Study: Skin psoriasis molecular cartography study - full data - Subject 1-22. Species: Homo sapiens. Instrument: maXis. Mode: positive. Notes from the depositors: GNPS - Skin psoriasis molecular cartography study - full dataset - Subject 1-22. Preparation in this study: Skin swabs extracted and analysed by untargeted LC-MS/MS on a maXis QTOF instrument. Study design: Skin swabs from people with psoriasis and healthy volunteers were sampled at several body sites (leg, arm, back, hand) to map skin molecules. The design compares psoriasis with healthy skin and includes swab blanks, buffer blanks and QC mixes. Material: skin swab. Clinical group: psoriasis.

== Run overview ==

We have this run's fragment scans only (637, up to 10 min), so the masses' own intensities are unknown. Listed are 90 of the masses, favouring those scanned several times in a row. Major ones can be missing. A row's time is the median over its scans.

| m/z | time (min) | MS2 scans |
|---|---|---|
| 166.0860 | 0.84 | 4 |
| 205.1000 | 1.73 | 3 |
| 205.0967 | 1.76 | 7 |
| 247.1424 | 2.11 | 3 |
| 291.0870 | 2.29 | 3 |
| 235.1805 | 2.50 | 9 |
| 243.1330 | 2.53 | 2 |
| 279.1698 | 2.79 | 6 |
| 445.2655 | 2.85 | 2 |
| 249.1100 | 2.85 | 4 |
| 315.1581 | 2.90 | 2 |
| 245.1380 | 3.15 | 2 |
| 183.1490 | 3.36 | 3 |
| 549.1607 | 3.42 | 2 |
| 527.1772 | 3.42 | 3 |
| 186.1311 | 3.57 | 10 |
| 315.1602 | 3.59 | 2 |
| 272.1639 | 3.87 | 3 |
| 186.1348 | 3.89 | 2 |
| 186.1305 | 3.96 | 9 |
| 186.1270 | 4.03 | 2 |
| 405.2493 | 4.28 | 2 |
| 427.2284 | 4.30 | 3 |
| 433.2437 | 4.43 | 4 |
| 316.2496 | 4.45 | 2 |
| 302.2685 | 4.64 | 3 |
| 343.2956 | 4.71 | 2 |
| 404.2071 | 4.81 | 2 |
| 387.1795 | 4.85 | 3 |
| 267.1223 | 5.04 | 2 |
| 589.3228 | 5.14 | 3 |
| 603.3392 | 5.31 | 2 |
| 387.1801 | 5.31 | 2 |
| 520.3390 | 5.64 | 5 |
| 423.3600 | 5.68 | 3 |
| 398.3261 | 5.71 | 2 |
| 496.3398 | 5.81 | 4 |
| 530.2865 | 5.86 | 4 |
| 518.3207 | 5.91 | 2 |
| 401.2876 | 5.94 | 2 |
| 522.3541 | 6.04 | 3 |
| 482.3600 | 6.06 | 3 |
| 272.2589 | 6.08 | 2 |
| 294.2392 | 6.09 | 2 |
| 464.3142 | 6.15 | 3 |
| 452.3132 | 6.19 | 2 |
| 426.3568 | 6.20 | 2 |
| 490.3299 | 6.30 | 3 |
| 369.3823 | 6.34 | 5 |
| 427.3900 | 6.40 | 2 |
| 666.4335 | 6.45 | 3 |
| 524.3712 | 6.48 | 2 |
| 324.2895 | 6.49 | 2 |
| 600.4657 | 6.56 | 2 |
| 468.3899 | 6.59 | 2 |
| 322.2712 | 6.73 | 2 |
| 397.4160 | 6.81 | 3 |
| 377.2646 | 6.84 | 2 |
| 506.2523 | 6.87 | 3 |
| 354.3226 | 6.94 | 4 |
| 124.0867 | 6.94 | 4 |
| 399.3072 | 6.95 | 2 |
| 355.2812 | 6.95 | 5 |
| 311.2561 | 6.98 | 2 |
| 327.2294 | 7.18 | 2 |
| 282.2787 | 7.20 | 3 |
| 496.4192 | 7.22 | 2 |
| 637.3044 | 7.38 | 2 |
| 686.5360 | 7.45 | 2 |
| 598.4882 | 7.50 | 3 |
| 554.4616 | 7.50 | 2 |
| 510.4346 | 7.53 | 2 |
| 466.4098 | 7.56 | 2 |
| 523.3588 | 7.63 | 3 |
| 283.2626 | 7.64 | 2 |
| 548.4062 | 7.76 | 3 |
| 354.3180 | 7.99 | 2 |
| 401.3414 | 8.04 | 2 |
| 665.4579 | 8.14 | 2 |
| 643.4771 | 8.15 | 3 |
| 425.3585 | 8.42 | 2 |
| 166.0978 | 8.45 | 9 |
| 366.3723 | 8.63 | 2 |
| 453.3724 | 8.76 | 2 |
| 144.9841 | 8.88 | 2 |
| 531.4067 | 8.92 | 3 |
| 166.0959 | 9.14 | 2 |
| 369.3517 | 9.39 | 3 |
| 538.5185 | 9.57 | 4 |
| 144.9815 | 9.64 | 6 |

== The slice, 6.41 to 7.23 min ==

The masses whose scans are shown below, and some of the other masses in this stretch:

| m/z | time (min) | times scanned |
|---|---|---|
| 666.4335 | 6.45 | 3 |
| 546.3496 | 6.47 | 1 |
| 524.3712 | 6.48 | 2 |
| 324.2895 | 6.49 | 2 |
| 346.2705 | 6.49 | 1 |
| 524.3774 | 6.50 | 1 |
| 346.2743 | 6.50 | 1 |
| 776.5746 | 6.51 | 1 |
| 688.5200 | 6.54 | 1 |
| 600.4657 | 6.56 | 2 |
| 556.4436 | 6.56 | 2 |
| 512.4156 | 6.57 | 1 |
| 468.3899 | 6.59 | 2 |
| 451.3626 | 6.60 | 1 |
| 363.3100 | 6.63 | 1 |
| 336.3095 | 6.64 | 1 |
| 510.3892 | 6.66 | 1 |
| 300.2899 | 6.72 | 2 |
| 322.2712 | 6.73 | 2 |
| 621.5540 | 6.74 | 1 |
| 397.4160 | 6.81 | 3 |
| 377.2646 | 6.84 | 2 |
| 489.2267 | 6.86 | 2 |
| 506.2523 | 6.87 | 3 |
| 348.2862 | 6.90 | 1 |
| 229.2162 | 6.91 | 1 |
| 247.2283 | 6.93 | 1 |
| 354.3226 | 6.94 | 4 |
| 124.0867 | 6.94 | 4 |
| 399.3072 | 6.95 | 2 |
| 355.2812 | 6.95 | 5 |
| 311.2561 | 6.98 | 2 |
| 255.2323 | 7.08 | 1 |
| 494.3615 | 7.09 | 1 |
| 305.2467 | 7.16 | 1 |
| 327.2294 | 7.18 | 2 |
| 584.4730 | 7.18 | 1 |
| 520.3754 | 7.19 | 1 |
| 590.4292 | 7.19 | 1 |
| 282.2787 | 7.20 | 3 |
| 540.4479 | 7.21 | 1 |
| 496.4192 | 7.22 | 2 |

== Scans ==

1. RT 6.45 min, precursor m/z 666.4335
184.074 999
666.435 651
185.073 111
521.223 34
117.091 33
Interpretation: Likely the lipid PC 25:1;O2 (C33H64NO10P, [M+H]+).
Fragment ions: 184.074 C5H15NO4P+; 666.435 C33H65NO10P+ precursor

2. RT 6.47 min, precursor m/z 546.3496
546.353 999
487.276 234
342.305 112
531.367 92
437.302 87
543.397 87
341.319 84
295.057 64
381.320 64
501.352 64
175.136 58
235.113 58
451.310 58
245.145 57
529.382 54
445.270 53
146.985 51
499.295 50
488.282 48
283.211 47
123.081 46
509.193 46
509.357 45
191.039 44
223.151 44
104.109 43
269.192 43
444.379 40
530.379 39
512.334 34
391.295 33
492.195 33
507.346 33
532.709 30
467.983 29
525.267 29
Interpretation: Ion formula probably C26H54NNaO7P+. A better scan would help confirm this.
Fragment ions: 123.081 C8H11O+; 146.985 C4H4O4P+; 175.136 C12H17N+•; 269.192 C19H25O+; 391.295 C21H44O4P+ (C5H10NNaO3 lost); 437.302 C22H46O6P+ (C4H8NNaO lost); 487.276 C23H45NaO7P+ (C3H9N lost); 507.346 C26H52O7P+ (H2NNa lost); 509.357 C26H54O7P+ (NNa lost); 546.353 C26H54NNaO7P+ precursor

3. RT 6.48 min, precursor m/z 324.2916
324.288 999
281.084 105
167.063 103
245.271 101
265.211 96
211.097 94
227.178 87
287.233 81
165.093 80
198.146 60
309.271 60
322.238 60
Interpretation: Ion formula probably C20H38NO2+. A better scan would help confirm this.

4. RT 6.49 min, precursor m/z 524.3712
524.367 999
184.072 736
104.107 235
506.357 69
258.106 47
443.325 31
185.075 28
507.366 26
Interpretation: Fragments are those of a lysophosphatidylcholine. Mass fits LPC 18:0, C26H54NO7P, as [M+H]+. The spectrum gives chain length, not branching or attachment site.
Fragment ions: 104.107 C5H14NO+; 184.072 C5H15NO4P+; 506.357 C26H53NO6P+ (H2O lost); 524.367 C26H55NO7P+ precursor

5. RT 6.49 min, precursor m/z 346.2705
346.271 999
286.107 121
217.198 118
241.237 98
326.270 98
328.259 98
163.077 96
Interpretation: Ion formula probably C20H37NNaO2+. This ion alone may not settle the call.

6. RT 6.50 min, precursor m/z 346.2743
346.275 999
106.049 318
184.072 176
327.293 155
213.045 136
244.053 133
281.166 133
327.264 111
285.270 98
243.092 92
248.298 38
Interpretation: Losses from the precursor: H3PO4 to 248.298. Low-mass fragments fit 106.049 C3H8NO3+. No confident formula. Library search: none.

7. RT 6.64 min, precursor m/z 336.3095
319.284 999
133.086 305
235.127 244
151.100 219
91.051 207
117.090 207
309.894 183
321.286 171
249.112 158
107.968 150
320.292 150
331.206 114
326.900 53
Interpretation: Composition C18H42NO4+; not identified further. A better scan would help confirm this.

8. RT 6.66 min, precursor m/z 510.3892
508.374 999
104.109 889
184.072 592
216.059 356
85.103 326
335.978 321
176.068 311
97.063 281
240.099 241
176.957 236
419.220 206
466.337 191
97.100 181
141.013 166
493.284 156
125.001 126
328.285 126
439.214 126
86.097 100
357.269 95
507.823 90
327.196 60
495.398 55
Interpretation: Low-mass fragments fit 97.100 C7H13+, 86.097 C5H12N+. No confident formula. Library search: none.

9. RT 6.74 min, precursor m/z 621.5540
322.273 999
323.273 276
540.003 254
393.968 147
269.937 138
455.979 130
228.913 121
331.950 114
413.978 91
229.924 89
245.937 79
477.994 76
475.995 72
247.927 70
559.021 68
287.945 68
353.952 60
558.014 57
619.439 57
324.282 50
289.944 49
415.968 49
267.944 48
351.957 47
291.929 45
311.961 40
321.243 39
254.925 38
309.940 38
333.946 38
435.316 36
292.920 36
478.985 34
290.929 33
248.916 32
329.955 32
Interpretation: Ion formula probably C36H74N2NaO4+. This ion alone may not settle the call.

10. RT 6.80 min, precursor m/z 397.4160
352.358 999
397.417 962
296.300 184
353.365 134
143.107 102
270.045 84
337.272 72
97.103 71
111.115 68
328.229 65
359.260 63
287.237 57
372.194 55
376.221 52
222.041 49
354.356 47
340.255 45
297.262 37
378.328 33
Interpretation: C25H53N2O+; most likely C25H52N2O as [M+H]+. No structure assigned.
Fragment ions: 352.358 C23H46NO+ (C2H7N lost); 397.417 C25H53N2O+ precursor

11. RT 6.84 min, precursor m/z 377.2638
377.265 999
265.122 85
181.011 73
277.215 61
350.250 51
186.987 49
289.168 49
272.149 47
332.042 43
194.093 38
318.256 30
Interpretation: Ion formula probably C21H38NaO4+. This ion alone may not settle the call.

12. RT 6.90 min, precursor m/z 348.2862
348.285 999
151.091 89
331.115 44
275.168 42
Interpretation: Ion formula probably C20H39NNaO2+. This ion alone may not settle the call.

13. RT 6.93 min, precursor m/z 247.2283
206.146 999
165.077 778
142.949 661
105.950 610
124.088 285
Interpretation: Ion formula probably C14H31O3+. This ion alone may not settle the call.

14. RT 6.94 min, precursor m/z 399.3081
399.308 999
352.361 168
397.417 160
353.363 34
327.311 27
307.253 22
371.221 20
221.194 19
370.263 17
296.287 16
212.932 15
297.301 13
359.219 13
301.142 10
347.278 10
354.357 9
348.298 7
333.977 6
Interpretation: Composition C21H44NaO5+; not identified further. This ion alone may not settle the call.

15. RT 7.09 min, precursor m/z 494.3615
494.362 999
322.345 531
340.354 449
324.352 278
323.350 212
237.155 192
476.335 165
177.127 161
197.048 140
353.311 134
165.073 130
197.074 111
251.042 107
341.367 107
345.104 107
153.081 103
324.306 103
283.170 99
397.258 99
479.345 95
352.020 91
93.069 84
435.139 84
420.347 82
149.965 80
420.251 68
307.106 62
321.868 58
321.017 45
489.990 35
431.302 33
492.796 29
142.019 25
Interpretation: A weak lead: LPE O-20:1, C25H52NO6P, [M+H]+.

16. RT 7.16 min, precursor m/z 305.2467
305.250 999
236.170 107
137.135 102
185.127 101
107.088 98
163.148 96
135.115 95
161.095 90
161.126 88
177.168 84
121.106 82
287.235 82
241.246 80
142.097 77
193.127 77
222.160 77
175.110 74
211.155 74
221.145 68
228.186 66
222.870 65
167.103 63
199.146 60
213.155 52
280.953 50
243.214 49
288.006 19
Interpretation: Losses from the precursor: H2O to 287.235. Low-mass fragments fit 163.148 C12H19+. No confident formula. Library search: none.

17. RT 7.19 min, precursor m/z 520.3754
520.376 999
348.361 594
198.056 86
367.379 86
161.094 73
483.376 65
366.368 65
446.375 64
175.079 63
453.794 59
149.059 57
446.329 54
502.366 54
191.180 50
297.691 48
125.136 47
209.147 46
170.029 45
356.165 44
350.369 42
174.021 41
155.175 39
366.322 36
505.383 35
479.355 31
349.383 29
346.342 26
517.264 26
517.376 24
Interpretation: Likely the lipid LPE O-22:2 (C27H54NO6P, [M+H]+).
Fragment ions: 149.059 C9H9O2+; 191.180 C14H23+; 348.361 C24H46N+ (C3H9O6P lost); 349.383 C25H49+ (C2H6NO6P lost); 446.375 C25H53NO3P+ (C2H2O3 lost); 502.366 C27H53NO5P+ (H2O lost); 520.376 C27H55NO6P+ precursor

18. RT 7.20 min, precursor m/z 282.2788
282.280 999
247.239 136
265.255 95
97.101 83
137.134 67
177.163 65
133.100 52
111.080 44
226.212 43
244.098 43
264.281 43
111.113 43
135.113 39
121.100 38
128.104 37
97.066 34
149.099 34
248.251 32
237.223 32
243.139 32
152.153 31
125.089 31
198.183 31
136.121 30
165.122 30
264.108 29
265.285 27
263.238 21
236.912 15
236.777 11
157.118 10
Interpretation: Composition C18H36NO+; not identified further.

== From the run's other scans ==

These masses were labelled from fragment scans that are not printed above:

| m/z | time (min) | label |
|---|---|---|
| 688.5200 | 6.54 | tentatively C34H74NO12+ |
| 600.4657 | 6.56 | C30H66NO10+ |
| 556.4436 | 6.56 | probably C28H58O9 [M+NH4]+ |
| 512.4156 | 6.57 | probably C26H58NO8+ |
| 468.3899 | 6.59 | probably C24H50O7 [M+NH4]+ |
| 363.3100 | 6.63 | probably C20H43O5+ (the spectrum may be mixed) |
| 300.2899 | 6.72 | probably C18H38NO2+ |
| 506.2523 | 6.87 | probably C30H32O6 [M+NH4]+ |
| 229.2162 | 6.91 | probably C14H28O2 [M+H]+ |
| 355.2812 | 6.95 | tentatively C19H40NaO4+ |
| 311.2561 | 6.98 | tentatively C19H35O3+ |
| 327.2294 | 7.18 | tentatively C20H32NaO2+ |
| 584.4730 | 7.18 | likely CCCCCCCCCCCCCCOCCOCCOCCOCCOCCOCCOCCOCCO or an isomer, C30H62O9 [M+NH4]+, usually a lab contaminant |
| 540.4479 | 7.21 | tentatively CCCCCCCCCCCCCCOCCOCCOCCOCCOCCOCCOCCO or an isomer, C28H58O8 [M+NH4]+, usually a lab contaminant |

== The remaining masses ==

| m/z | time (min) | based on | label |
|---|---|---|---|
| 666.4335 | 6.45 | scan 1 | likely PC 25:1;O2, C33H64NO10P [M+H]+ |
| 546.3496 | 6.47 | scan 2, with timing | probably [M+Na]+ of the molecule that gives 524.3712 (LPC 18:0) |
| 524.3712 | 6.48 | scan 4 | LPC 18:0, C26H54NO7P [M+H]+ |
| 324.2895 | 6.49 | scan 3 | tentatively C20H38NO2+ |
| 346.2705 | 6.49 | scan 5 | tentatively C20H37NNaO2+ |
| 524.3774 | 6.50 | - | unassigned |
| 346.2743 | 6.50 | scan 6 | unassigned |
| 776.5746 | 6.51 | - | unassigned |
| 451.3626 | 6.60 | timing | probably [M+H]+ of the molecule that gives 468.3899 (C24H50O7) |
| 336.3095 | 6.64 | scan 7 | probably C18H42NO4+ |
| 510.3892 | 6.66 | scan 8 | unassigned |
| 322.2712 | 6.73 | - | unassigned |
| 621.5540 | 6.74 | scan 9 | tentatively C36H74N2NaO4+ |
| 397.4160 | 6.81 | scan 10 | probably C25H52N2O [M+H]+ |
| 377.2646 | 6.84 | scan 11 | tentatively C21H38NaO4+ |
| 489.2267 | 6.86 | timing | probably [M+H]+ of the molecule that gives 506.2523 (C30H32O6) |
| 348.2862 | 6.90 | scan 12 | tentatively C20H39NNaO2+ |
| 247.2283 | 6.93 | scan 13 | tentatively C14H31O3+ |
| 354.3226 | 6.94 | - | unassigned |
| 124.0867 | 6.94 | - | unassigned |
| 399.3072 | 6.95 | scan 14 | probably C21H44NaO5+ |
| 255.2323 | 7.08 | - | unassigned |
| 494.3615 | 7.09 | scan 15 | tentatively LPE O-20:1, C25H52NO6P [M+H]+ |
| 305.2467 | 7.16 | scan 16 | unassigned |
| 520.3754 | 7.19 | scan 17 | likely LPE O-22:2, C27H54NO6P [M+H]+ |
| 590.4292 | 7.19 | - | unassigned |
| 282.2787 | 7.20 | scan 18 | probably C18H36NO+ |
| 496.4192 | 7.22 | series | probably a PEG-type polymer or detergent, one of a series with steps of C2H4O |

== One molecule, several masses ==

- At 6.48 min, 2 masses probably come from one molecule, LPC 18:0 (C26H54NO7P): 524.3712 [M+H]+ and 546.3496 [M+Na]+.
- At 6.59 min, 2 masses probably come from one molecule, C24H50O7: 468.3899 [M+NH4]+ and 451.3626 [M+H]+.
- At 6.87 min, 2 masses probably come from one molecule, C30H32O6: 506.2523 [M+NH4]+ and 489.2267 [M+H]+.